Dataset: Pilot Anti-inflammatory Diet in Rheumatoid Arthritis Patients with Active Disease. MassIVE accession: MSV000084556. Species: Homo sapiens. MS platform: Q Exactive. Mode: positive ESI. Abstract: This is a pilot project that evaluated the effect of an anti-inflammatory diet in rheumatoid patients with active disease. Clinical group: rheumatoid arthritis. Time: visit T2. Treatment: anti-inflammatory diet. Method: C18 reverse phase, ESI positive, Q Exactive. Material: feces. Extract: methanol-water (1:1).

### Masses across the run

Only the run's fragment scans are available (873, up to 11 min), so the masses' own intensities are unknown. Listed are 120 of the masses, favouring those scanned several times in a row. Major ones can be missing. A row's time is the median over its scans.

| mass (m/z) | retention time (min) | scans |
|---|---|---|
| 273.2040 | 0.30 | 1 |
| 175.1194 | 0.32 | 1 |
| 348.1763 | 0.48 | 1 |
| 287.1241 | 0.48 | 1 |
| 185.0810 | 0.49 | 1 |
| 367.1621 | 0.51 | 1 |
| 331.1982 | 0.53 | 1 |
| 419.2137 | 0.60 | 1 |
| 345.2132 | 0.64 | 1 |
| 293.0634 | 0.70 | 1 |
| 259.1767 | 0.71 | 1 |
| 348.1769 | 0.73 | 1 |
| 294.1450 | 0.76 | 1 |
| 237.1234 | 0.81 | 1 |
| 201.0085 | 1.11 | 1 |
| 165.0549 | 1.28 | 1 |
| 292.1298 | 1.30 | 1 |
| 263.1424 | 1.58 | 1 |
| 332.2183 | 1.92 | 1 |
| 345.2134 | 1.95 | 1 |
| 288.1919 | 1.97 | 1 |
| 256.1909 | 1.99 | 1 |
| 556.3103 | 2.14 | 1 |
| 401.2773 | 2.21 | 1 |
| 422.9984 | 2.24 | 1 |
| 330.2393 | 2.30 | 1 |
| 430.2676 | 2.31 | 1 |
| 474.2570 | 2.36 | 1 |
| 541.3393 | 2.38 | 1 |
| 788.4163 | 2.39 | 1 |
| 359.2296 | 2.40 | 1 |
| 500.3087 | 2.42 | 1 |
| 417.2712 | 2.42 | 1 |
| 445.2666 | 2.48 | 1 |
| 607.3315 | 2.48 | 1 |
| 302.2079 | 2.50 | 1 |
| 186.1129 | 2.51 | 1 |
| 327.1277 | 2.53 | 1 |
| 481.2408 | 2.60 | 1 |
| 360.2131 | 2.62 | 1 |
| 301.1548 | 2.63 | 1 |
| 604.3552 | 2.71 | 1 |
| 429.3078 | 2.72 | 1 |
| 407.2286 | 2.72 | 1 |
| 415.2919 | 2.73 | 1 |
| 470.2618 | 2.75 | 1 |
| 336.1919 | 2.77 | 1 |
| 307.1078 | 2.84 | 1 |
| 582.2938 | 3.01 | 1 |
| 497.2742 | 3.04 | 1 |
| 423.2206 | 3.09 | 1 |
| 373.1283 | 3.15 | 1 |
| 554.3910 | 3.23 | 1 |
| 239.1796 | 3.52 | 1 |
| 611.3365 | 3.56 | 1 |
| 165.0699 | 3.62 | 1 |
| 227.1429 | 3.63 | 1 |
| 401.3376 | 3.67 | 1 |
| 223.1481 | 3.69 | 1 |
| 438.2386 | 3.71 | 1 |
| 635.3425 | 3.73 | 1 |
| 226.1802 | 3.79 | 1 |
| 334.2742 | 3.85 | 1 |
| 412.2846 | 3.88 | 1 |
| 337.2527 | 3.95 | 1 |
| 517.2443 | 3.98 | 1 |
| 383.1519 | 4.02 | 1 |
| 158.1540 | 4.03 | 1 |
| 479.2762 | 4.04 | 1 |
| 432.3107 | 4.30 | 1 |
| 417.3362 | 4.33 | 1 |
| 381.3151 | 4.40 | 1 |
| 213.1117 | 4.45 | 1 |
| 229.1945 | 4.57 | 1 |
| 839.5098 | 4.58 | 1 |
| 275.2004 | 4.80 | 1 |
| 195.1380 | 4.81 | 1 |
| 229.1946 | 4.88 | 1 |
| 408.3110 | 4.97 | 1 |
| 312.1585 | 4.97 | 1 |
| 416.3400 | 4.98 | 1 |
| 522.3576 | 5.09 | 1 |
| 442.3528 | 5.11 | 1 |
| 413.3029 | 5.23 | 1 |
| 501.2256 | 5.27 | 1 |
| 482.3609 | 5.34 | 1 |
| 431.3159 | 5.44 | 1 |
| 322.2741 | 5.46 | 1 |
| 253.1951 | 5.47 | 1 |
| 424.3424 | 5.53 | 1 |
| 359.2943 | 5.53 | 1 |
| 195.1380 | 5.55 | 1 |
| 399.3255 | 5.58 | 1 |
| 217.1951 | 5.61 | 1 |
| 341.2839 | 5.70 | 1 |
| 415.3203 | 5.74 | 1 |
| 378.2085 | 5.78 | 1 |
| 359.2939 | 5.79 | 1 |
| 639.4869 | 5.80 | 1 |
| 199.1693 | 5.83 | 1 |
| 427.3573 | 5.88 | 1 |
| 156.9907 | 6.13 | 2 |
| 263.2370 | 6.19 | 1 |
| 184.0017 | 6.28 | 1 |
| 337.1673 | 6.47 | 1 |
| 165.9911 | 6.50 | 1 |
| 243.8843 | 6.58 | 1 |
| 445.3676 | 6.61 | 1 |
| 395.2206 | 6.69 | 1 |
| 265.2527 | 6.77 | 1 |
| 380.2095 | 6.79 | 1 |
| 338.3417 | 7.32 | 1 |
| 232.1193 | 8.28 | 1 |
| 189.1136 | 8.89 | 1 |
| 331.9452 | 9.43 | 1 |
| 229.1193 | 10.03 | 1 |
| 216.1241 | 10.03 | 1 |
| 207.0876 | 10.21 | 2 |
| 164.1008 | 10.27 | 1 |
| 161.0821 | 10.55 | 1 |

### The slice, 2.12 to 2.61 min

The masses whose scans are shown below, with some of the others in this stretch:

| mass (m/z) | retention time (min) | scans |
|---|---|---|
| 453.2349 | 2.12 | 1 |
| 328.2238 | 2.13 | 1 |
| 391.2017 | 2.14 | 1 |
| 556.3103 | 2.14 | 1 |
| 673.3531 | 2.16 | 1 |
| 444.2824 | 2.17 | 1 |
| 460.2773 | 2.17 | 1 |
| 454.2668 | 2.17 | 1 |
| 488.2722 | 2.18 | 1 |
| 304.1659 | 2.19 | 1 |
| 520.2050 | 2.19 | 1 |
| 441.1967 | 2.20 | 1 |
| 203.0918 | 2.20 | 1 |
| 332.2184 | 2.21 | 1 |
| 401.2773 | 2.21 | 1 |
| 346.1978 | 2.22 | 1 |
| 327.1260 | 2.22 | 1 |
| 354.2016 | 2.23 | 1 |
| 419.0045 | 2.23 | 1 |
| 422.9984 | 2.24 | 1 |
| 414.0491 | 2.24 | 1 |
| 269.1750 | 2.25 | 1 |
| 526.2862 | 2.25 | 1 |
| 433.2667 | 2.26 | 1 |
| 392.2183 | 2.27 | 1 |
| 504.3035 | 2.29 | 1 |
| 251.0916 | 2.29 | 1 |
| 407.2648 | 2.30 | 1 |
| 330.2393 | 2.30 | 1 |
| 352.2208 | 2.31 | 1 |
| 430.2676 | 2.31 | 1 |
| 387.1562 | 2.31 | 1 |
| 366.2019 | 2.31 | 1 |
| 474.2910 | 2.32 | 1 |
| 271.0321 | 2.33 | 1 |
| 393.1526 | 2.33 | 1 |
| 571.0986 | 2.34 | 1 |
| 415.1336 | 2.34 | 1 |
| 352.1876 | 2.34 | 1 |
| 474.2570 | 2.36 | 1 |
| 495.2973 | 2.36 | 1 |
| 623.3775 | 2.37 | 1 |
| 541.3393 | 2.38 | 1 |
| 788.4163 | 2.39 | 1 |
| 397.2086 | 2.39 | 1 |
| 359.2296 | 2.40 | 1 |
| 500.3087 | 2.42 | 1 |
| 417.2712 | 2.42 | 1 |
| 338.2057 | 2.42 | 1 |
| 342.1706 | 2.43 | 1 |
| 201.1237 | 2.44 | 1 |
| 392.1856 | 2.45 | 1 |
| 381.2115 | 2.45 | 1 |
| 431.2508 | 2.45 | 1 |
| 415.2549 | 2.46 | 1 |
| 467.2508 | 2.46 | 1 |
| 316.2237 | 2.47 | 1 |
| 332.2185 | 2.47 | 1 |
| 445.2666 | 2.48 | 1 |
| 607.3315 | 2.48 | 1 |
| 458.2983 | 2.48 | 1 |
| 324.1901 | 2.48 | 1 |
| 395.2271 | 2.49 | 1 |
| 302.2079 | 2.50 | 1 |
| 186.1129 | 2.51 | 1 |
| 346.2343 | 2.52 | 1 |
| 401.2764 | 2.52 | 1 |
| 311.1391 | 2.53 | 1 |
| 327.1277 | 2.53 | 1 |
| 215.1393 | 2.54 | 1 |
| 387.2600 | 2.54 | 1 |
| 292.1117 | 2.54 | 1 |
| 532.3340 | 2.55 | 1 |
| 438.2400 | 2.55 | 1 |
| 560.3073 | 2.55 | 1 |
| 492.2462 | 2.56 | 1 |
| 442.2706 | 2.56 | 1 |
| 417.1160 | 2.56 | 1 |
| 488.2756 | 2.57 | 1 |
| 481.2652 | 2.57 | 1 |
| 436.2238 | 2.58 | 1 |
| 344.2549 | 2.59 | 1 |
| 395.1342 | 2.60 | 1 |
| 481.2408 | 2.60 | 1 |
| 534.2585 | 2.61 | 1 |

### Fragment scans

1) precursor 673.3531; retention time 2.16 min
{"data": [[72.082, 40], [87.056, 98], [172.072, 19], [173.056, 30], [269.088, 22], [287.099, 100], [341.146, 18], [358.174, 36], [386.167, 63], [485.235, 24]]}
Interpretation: Likely formula C28H48N8O11 ([M+H]+, ion C28H49N8O11+). Likely class: Carboxylic acids and derivatives.

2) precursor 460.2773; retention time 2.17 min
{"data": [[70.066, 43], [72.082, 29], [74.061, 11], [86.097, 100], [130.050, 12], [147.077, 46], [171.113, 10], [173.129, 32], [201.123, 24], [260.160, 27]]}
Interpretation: Likely formula C20H37N5O7 ([M+H]+, ion C20H38N5O7+). A better scan would help confirm this.

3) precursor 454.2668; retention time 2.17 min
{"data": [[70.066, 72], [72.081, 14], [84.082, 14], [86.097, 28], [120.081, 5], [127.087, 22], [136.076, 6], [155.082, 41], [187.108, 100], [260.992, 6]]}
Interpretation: Ion formula probably C21H36N5O6+. This ion alone may not settle the call.

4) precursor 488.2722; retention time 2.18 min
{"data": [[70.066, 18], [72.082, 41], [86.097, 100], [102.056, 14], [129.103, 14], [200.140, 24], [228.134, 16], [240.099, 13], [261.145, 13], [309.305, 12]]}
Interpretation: Likely formula C21H37N5O8 ([M+H]+, ion C21H38N5O8+).

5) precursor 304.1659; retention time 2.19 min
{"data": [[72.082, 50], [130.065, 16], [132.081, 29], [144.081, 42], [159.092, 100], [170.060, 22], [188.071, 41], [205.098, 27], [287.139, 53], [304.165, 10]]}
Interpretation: Likely tryptophylvaline, CC(C)C(NC(=O)C(N)Cc1c[nH]c2ccccc12)C(=O)O or a close isomer (C16H21N3O3, [M+H]+). Likely class: Carboxylic acids and derivatives.

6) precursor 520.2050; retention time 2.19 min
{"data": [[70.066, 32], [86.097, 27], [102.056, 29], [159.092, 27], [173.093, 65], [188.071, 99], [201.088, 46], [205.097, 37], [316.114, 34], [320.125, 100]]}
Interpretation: Ion formula probably C23H30N5O9+.
Candidates for C23H29N5O9 [M+H]+, with the chance of each: CC(N)C(=O)NC(CCC(=O)O)C(=O)NC(CC(=O)O)C(=O)NC(Cc1c[nH]c2ccccc12)C(=O)O (in silico) 11%; something else 89%

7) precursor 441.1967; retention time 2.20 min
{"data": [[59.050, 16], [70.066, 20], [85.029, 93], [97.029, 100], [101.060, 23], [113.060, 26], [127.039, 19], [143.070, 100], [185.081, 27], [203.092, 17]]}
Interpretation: Fragments with one fitting formula: 143.070 C7H11O3+, 113.060 C6H9O2+, 101.060 C5H9O2+, 97.029 C5H5O2+, 85.029 C4H5O2+.

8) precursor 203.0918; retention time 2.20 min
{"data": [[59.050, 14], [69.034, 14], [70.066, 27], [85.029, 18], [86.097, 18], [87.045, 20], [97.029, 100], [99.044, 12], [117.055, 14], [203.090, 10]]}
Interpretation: Fragments with one fitting formula: 117.055 C5H9O3+, 97.029 C5H5O2+, 87.045 C4H7O2+, 85.029 C4H5O2+, 70.066 C4H8N+.

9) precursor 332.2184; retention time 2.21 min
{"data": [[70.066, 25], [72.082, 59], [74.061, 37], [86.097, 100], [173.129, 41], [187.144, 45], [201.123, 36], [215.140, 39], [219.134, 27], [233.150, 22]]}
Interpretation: Likely formula C15H29N3O5 ([M+H]+, ion C15H30N3O5+). Likely class: Polypeptides.
Candidates for C15H29N3O5 [M+H]+, with the chance of each: Leu-Thr-Val, CC(C)CC(N)C(=O)NC(C(=O)NC(C(=O)O)C(C)C)C(C)O 7%; Val-Thr-Leu, CC(C)CC(NC(=O)C(NC(=O)C(N)C(C)C)C(C)O)C(=O)O 7%; something else 86%

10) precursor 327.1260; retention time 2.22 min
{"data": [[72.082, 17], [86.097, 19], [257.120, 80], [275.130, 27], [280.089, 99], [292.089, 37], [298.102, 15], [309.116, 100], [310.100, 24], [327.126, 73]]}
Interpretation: [M+H]+ of C19H19ClN2O; a weak lead is OC1Cc2cccnc2C(=C2CCNCC2)c2ccc(Cl)cc21 or something close to it. Likely class: Benzazepines.
Candidates for C19H19ClN2O [M+H]+, with the chance of each: OC1Cc2cccnc2C(=C2CCNCC2)c2ccc(Cl)cc21 11%; OC1Cc2cc(Cl)ccc2C(=C2CCNCC2)c2ncccc21 9%; [O-][n+]1cccc2c1C(=C1CCNCC1)c1ccc(Cl)cc1CC2 4%; OC1(C2CCNCC2)c2ccc(Cl)cc2C=Cc2cccnc21 3%; something else 73%

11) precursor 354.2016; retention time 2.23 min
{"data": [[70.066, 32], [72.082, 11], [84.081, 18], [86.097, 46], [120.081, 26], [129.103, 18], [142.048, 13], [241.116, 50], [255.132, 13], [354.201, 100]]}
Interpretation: Appears at about the same time as scan 9, and together they fit one molecule, C15H29N3O5, as [M+H]+ there and [M+Na]+ here. So this ion is probably C15H29N3NaO5+.

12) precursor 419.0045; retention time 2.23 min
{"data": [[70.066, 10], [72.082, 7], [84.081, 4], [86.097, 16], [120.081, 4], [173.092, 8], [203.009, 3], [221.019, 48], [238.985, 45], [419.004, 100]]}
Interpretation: Fragments with one fitting formula: 173.092 C7H13N2O3+, 120.081 C8H10N+, 86.097 C5H12N+, 72.082 C4H10N+, 70.066 C4H8N+.

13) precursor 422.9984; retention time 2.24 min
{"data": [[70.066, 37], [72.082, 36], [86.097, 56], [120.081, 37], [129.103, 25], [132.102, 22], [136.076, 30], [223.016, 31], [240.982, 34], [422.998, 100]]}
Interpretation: Fragments with one fitting formula: 136.076 C8H10NO+, 120.081 C8H10N+, 86.097 C5H12N+, 72.082 C4H10N+, 70.066 C4H8N+.

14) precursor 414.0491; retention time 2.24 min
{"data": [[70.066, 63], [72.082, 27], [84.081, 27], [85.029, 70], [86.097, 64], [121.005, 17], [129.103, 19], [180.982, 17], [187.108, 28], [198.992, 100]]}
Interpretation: The ion is C12H23Cl3NO8+. Likely class: Organooxygen compounds.

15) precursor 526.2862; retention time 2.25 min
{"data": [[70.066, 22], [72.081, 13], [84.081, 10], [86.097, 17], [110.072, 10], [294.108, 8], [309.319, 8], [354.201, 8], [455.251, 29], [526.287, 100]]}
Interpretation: Fragments with one fitting formula: 86.097 C5H12N+, 84.081 C5H10N+, 72.081 C4H10N+.

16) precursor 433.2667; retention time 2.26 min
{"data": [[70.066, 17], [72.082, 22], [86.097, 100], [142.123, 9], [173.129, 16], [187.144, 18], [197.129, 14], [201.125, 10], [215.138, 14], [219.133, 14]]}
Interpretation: Ion formula probably C19H37N4O7+.

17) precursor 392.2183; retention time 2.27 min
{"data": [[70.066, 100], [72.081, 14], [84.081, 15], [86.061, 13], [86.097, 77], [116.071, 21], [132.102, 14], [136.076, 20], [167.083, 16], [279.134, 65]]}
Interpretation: Likely formula C20H29N3O5 ([M+H]+, ion C20H30N3O5+).
Candidates for C20H29N3O5 [M+H]+, with the chance of each: Leu-Pro-Tyr, CC(C)CC(N)C(=O)N1CCCC1C(=O)NC(Cc1ccc(O)cc1)C(=O)O 6%; Ile-Pro-Tyr, CCC(C)C(N)C(=O)N1CCCC1C(=O)NC(Cc1ccc(O)cc1)C(=O)O 3%; Leu-Tyr-Pro, CC(C)CC(N)C(=O)NC(Cc1ccc(O)cc1)C(=O)N1CCCC1C(=O)O 3%; something else 88%

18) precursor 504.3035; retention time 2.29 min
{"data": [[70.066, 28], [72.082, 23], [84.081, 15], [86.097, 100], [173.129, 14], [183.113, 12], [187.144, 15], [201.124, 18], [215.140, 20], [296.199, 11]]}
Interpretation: Fragments with one fitting formula: 173.129 C8H17N2O2+, 86.097 C5H12N+, 84.081 C5H10N+, 72.082 C4H10N+, 70.066 C4H8N+.

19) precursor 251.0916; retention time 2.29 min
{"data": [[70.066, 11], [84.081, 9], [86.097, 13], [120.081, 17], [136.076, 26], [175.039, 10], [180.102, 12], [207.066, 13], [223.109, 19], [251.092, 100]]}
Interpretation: Fragments with one fitting formula: 120.081 C8H10N+, 86.097 C5H12N+, 84.081 C5H10N+.

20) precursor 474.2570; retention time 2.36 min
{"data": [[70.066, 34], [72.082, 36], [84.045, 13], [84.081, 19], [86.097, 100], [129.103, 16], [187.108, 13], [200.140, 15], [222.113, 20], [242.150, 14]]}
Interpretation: Likely formula C20H35N5O8 ([M+H]+, ion C20H36N5O8+).

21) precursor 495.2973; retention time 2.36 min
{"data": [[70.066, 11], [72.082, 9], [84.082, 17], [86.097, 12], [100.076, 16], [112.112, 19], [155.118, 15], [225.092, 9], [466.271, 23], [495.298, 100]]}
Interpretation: Likely formula C28H38N4O4 ([M+H]+, ion C28H39N4O4+). Likely class: Macrolactams.
Candidates for C28H38N4O4 [M+H]+, with the chance of each: O=C1CC2NCCCNCCCCN(CCCN1)C(=O)CCc1ccc(O)c(c1)Oc1ccc2cc1 (in silico) 17%; O=C1CC2NCCCNCCCCN(CCCN1)C(=O)C(Cc1ccc(O)cc1)c1cc2ccc1O (in silico) 3%; something else 80%

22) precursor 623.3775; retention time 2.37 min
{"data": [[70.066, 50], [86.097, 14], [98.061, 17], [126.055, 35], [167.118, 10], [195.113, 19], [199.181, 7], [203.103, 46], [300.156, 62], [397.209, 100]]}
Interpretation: Likely formula C30H50N6O8 ([M+H]+, ion C30H51N6O8+). Likely class: Polypeptides.

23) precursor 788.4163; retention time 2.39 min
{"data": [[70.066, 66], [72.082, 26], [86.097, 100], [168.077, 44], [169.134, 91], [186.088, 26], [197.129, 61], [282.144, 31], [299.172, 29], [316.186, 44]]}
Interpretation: Ion formula probably C33H58N9O13+.

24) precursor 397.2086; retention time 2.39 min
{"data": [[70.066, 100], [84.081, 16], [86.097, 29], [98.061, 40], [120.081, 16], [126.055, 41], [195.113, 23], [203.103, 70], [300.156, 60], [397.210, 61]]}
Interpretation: Likely O=C(O)C(CO)NC(=O)C1CCCN1C(=O)C1CCCN1C(=O)C1CCCN1 or a close isomer (C18H28N4O6, [M+H]+).

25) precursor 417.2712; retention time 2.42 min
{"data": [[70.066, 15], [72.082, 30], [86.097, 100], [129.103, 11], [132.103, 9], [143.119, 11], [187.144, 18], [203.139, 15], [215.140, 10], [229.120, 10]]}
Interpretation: Likely formula C19H36N4O6 ([M+H]+, ion C19H37N4O6+). Likely class: Polypeptides.

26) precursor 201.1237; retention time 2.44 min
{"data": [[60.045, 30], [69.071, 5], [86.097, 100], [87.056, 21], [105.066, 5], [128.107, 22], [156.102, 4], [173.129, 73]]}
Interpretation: The ion is C9H17N2O3+. Likely class: Carboxylic acids and derivatives.

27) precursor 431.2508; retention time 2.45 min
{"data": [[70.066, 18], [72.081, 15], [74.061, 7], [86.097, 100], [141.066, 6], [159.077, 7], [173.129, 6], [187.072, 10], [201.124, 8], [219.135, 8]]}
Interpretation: Likely formula C19H34N4O7 ([M+H]+, ion C19H35N4O7+).

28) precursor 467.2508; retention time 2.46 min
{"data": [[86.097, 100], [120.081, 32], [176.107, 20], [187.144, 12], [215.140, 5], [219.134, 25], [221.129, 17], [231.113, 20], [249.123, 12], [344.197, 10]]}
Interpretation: Likely formula C22H34N4O7 ([M+H]+, ion C22H35N4O7+). Likely class: Polypeptides.
Candidates for C22H34N4O7 [M+H]+, with the chance of each: CCC(C)C(NC(=O)C(NC(=O)C(N)Cc1ccccc1)C(C)O)C(=O)NC(CO)C(=O)O (in silico) 15%; something else 85%

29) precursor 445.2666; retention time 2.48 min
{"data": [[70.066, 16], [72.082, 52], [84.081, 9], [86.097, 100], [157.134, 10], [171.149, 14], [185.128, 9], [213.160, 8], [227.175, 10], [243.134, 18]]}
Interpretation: Likely formula C20H36N4O7 ([M+H]+, ion C20H37N4O7+).
Candidates for C20H36N4O7 [M+H]+, with the chance of each: CCC(C)C(NC(=O)C(C)NC(=O)C(CCC(=O)O)NC(=O)C(N)CC(C)C)C(=O)O (in silico) 10%; something else 90%

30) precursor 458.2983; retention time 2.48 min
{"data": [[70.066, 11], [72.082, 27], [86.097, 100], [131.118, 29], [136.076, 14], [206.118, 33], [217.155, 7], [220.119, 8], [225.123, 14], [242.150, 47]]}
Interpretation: Likely formula C21H39N5O6 ([M+H]+, ion C21H40N5O6+). Likely class: Polypeptides.
Candidates for C21H39N5O6 [M+H]+, with the chance of each: CCC(C)C(N)C(=O)NC(CCC(N)=O)C(=O)NC(C(=O)NC(C(=O)O)C(C)C)C(C)C (in silico) 6%; CC(C)CC(N)C(=O)NC(CCC(N)=O)C(=O)NC(C(=O)NC(C(=O)O)C(C)C)C(C)C (in silico) 4%; something else 90%

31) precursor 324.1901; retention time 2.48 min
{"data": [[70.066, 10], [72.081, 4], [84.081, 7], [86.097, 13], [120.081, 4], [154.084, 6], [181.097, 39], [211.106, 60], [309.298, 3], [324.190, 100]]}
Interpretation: Likely formula C14H27N3O4 ([M+Na]+, ion C14H27N3NaO4+).

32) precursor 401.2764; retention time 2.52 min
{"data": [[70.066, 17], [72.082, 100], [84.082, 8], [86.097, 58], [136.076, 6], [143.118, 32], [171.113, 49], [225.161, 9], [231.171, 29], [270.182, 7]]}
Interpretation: [M+H]+ of C19H36N4O5; a weak lead is CCC(C)C(NC(=O)C(NC(=O)C(C)NC(=O)C(N)C(C)C)C(C)C)C(=O)O or something close to it.

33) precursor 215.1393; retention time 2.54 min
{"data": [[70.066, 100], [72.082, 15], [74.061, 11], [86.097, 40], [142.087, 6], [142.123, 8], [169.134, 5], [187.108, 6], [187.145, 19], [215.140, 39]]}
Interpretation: The ion is C10H19N2O3+. Likely class: Carboxylic acids and derivatives.

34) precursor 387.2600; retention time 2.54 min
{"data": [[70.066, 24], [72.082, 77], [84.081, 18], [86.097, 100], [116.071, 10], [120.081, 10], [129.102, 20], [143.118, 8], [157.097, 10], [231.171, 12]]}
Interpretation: Likely formula C18H34N4O5 ([M+H]+, ion C18H35N4O5+). Likely class: Polypeptides.
Candidates for C18H34N4O5 [M+H]+, with the chance of each: CCC(C)C(NC(=O)C(NC(=O)C(NC(=O)CN)C(C)C)C(C)C)C(=O)O (in silico) 8%; CC(C)CC(NC(=O)C(NC(=O)C(NC(=O)CN)C(C)C)C(C)C)C(=O)O (in silico) 3%; something else 89%

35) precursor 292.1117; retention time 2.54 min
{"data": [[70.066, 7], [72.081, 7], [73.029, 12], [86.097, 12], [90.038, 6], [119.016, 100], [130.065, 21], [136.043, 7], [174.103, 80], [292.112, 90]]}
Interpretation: Likely formula C14H17N3O2S ([M+H]+, ion C14H18N3O2S+).

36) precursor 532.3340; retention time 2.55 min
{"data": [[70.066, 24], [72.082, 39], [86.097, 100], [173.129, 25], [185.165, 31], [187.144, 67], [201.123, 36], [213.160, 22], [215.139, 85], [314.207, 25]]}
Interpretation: Likely formula C24H45N5O8 ([M+H]+, ion C24H46N5O8+). Likely class: Carboxylic acids and derivatives.

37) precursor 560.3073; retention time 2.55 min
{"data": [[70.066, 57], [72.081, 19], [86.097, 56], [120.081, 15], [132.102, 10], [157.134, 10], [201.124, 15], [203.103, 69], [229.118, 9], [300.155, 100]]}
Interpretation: Fragments with one fitting formula: 157.134 C8H17N2O+, 120.081 C8H10N+, 86.097 C5H12N+, 72.081 C4H10N+, 70.066 C4H8N+.

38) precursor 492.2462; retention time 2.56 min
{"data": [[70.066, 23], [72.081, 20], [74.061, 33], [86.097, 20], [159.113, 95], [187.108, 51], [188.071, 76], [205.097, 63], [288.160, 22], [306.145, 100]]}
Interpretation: Likely formula C23H33N5O7 ([M+H]+, ion C23H34N5O7+).
Candidates for C23H33N5O7 [M+H]+, with the chance of each: CC(C)C(NC(=O)C(N)CO)C(=O)NC(C(=O)NC(Cc1c[nH]c2ccccc12)C(=O)O)C(C)O (in silico) 21%; something else 79%

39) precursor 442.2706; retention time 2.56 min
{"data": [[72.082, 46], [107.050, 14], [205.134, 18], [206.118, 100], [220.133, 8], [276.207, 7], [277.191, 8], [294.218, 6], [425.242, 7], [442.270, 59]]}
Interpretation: Likely formula C25H35N3O4 ([M+H]+, ion C25H36N3O4+). Likely class: Phenols.
Candidates for C25H35N3O4 [M+H]+, with the chance of each: NCCCCN(CCCNC(=O)CCc1ccc(O)cc1)C(=O)CCc1ccc(O)cc1 (in silico) 17%; O=C(CCc1ccc(O)cc1)NCCCCNCCCNC(=O)CCc1ccc(O)cc1 (in silico) 3%; something else 80%

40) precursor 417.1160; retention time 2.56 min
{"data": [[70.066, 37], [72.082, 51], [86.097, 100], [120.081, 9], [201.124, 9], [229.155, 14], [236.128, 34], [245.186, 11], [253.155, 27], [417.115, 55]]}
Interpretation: Fragments with one fitting formula: 120.081 C8H10N+, 86.097 C5H12N+, 72.082 C4H10N+, 70.066 C4H8N+.

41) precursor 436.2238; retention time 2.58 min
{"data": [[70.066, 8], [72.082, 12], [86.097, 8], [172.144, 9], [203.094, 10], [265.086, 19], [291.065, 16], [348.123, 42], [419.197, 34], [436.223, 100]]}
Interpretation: Likely formula C25H29N3O4 ([M+H]+, ion C25H30N3O4+).
Candidates for C25H29N3O4 [M+H]+, with the chance of each: Cadabicine, O=C1C=Cc2ccc(O)c(c2)Oc2ccc(cc2)C=CC(=O)NCCCNCCCCN1 21%; O=C1C=Cc2ccc(cc2)Oc2cc(ccc2O)C=CC(=O)NCCCNCCCCN1 (in silico) 8%; something else 71%

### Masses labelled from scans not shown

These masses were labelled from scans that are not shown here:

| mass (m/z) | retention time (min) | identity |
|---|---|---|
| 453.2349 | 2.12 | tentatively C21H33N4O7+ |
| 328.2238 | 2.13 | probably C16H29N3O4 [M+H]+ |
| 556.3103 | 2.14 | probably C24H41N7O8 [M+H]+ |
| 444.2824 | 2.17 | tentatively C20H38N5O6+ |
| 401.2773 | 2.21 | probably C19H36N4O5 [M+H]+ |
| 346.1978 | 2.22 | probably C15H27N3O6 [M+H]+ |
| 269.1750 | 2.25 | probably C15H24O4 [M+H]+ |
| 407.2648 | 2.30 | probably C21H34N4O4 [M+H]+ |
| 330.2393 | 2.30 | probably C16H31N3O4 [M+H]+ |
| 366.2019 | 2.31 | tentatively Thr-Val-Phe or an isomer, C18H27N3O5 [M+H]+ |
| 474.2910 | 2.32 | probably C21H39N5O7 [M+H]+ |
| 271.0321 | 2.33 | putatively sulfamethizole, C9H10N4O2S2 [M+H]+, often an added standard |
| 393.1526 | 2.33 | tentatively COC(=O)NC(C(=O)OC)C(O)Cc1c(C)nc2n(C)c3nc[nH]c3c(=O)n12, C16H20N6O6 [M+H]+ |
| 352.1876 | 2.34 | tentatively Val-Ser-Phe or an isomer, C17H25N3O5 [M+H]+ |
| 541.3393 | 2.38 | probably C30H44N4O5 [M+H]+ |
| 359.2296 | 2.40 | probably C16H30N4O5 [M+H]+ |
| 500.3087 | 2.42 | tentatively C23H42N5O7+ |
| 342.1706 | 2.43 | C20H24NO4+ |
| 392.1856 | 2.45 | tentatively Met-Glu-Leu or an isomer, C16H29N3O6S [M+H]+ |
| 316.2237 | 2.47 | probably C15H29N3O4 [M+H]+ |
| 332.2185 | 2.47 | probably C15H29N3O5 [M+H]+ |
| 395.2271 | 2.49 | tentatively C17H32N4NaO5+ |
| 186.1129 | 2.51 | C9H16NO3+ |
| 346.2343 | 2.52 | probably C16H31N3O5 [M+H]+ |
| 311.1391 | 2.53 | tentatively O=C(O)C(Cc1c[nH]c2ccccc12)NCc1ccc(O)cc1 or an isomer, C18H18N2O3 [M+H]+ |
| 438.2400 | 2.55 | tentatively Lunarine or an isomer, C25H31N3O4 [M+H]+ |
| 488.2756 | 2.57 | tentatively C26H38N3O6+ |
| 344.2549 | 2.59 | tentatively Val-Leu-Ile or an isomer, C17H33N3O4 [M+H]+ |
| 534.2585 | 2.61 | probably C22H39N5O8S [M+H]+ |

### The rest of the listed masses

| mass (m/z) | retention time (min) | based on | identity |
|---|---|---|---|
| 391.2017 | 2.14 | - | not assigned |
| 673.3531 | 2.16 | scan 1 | probably C28H48N8O11 [M+H]+ |
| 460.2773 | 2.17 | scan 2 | probably C20H37N5O7 [M+H]+ |
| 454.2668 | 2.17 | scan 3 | tentatively C21H36N5O6+ |
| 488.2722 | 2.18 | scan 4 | probably C21H37N5O8 [M+H]+ |
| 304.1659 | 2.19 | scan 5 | likely tryptophylvaline or an isomer, C16H21N3O3 [M+H]+ |
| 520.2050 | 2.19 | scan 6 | tentatively C23H30N5O9+ |
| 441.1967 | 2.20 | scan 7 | not assigned |
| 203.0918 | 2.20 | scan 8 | not assigned |
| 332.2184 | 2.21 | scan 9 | probably C15H29N3O5 [M+H]+ |
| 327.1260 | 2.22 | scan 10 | tentatively OC1Cc2cccnc2C(=C2CCNCC2)c2ccc(Cl)cc21 or an isomer, C19H19ClN2O [M+H]+ |
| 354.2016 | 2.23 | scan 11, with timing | probably [M+Na]+ of the molecule that gives 332.2184 (C15H29N3O5) |
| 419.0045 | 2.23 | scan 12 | not assigned |
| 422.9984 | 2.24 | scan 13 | not assigned |
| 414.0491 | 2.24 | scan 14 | C12H23Cl3NO8+ |
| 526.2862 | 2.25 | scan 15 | not assigned |
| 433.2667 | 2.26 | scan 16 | tentatively C19H37N4O7+ |
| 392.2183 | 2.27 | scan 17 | probably C20H29N3O5 [M+H]+ |
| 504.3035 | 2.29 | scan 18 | not assigned |
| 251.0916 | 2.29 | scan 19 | not assigned |
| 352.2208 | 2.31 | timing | probably [M+Na]+ of the molecule that gives 330.2393 (C16H31N3O4) |
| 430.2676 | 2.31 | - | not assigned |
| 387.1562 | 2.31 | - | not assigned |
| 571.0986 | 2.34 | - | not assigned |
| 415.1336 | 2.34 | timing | probably [M+Na]+ of the molecule that gives 393.1526 (C16H20N6O6) |
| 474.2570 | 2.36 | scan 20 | probably C20H35N5O8 [M+H]+ |
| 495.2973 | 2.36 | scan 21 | probably C28H38N4O4 [M+H]+ |
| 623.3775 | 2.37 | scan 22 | probably C30H50N6O8 [M+H]+ |
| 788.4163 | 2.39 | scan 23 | tentatively C33H58N9O13+ |
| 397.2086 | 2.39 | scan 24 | likely O=C(O)C(CO)NC(=O)C1CCCN1C(=O)C1CCCN1C(=O)C1CCCN1 or an isomer, C18H28N4O6 [M+H]+ |
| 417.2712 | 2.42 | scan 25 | probably C19H36N4O6 [M+H]+ |
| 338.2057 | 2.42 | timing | probably [M+Na]+ of the molecule that gives 316.2237 (C15H29N3O4) |
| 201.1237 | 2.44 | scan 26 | C9H17N2O3+ |
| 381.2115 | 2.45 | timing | probably [M+Na]+ of the molecule that gives 359.2296 (C16H30N4O5) |
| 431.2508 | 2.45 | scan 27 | probably C19H34N4O7 [M+H]+ |
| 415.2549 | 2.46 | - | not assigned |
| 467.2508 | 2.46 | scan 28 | probably C22H34N4O7 [M+H]+ |
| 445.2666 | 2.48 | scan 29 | probably C20H36N4O7 [M+H]+ |
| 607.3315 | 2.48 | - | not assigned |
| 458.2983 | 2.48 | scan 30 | probably C21H39N5O6 [M+H]+ |
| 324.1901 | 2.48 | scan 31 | probably C14H27N3O4 [M+Na]+ |
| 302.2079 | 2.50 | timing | probably [M+H]+ of the molecule that gives 324.1901 (C14H27N3O4) |
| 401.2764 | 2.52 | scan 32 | tentatively CCC(C)C(NC(=O)C(NC(=O)C(C)NC(=O)C(N)C(C)C)C(C)C)C(=O)O or an isomer, C19H36N4O5 [M+H]+ |
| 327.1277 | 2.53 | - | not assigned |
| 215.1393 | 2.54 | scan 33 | C10H19N2O3+ |
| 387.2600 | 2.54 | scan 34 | probably C18H34N4O5 [M+H]+ |
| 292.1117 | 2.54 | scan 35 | probably C14H17N3O2S [M+H]+ |
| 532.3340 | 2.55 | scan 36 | probably C24H45N5O8 [M+H]+ |
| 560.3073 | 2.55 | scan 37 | not assigned |
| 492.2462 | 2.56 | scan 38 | probably C23H33N5O7 [M+H]+ |
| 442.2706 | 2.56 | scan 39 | probably C25H35N3O4 [M+H]+ |
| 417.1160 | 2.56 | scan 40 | not assigned |
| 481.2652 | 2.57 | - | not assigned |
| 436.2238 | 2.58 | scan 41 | probably C25H29N3O4 [M+H]+ |
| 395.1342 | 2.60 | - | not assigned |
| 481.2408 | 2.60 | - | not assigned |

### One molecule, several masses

- At 2.21 min, 2 masses probably come from one molecule, C15H29N3O5: 332.2184 [M+H]+ and 354.2016 [M+Na]+.
- At 2.30 min, 2 masses probably come from one molecule, C16H31N3O4: 330.2393 [M+H]+ and 352.2208 [M+Na]+.
- At 2.33 min, 2 masses probably come from one molecule, tentatively COC(=O)NC(C(=O)OC)C(O)Cc1c(C)nc2n(C)c3nc[nH]c3c(=O)n12 (C16H20N6O6): 393.1526 [M+H]+ and 415.1336 [M+Na]+.
- At 2.40 min, 2 masses probably come from one molecule, C16H30N4O5: 359.2296 [M+H]+ and 381.2115 [M+Na]+.
- At 2.47 min, 2 masses probably come from one molecule, C15H29N3O4: 316.2237 [M+H]+ and 338.2057 [M+Na]+.
- At 2.48 min, 2 masses probably come from one molecule, C14H27N3O4: 324.1901 [M+Na]+ and 302.2079 [M+H]+.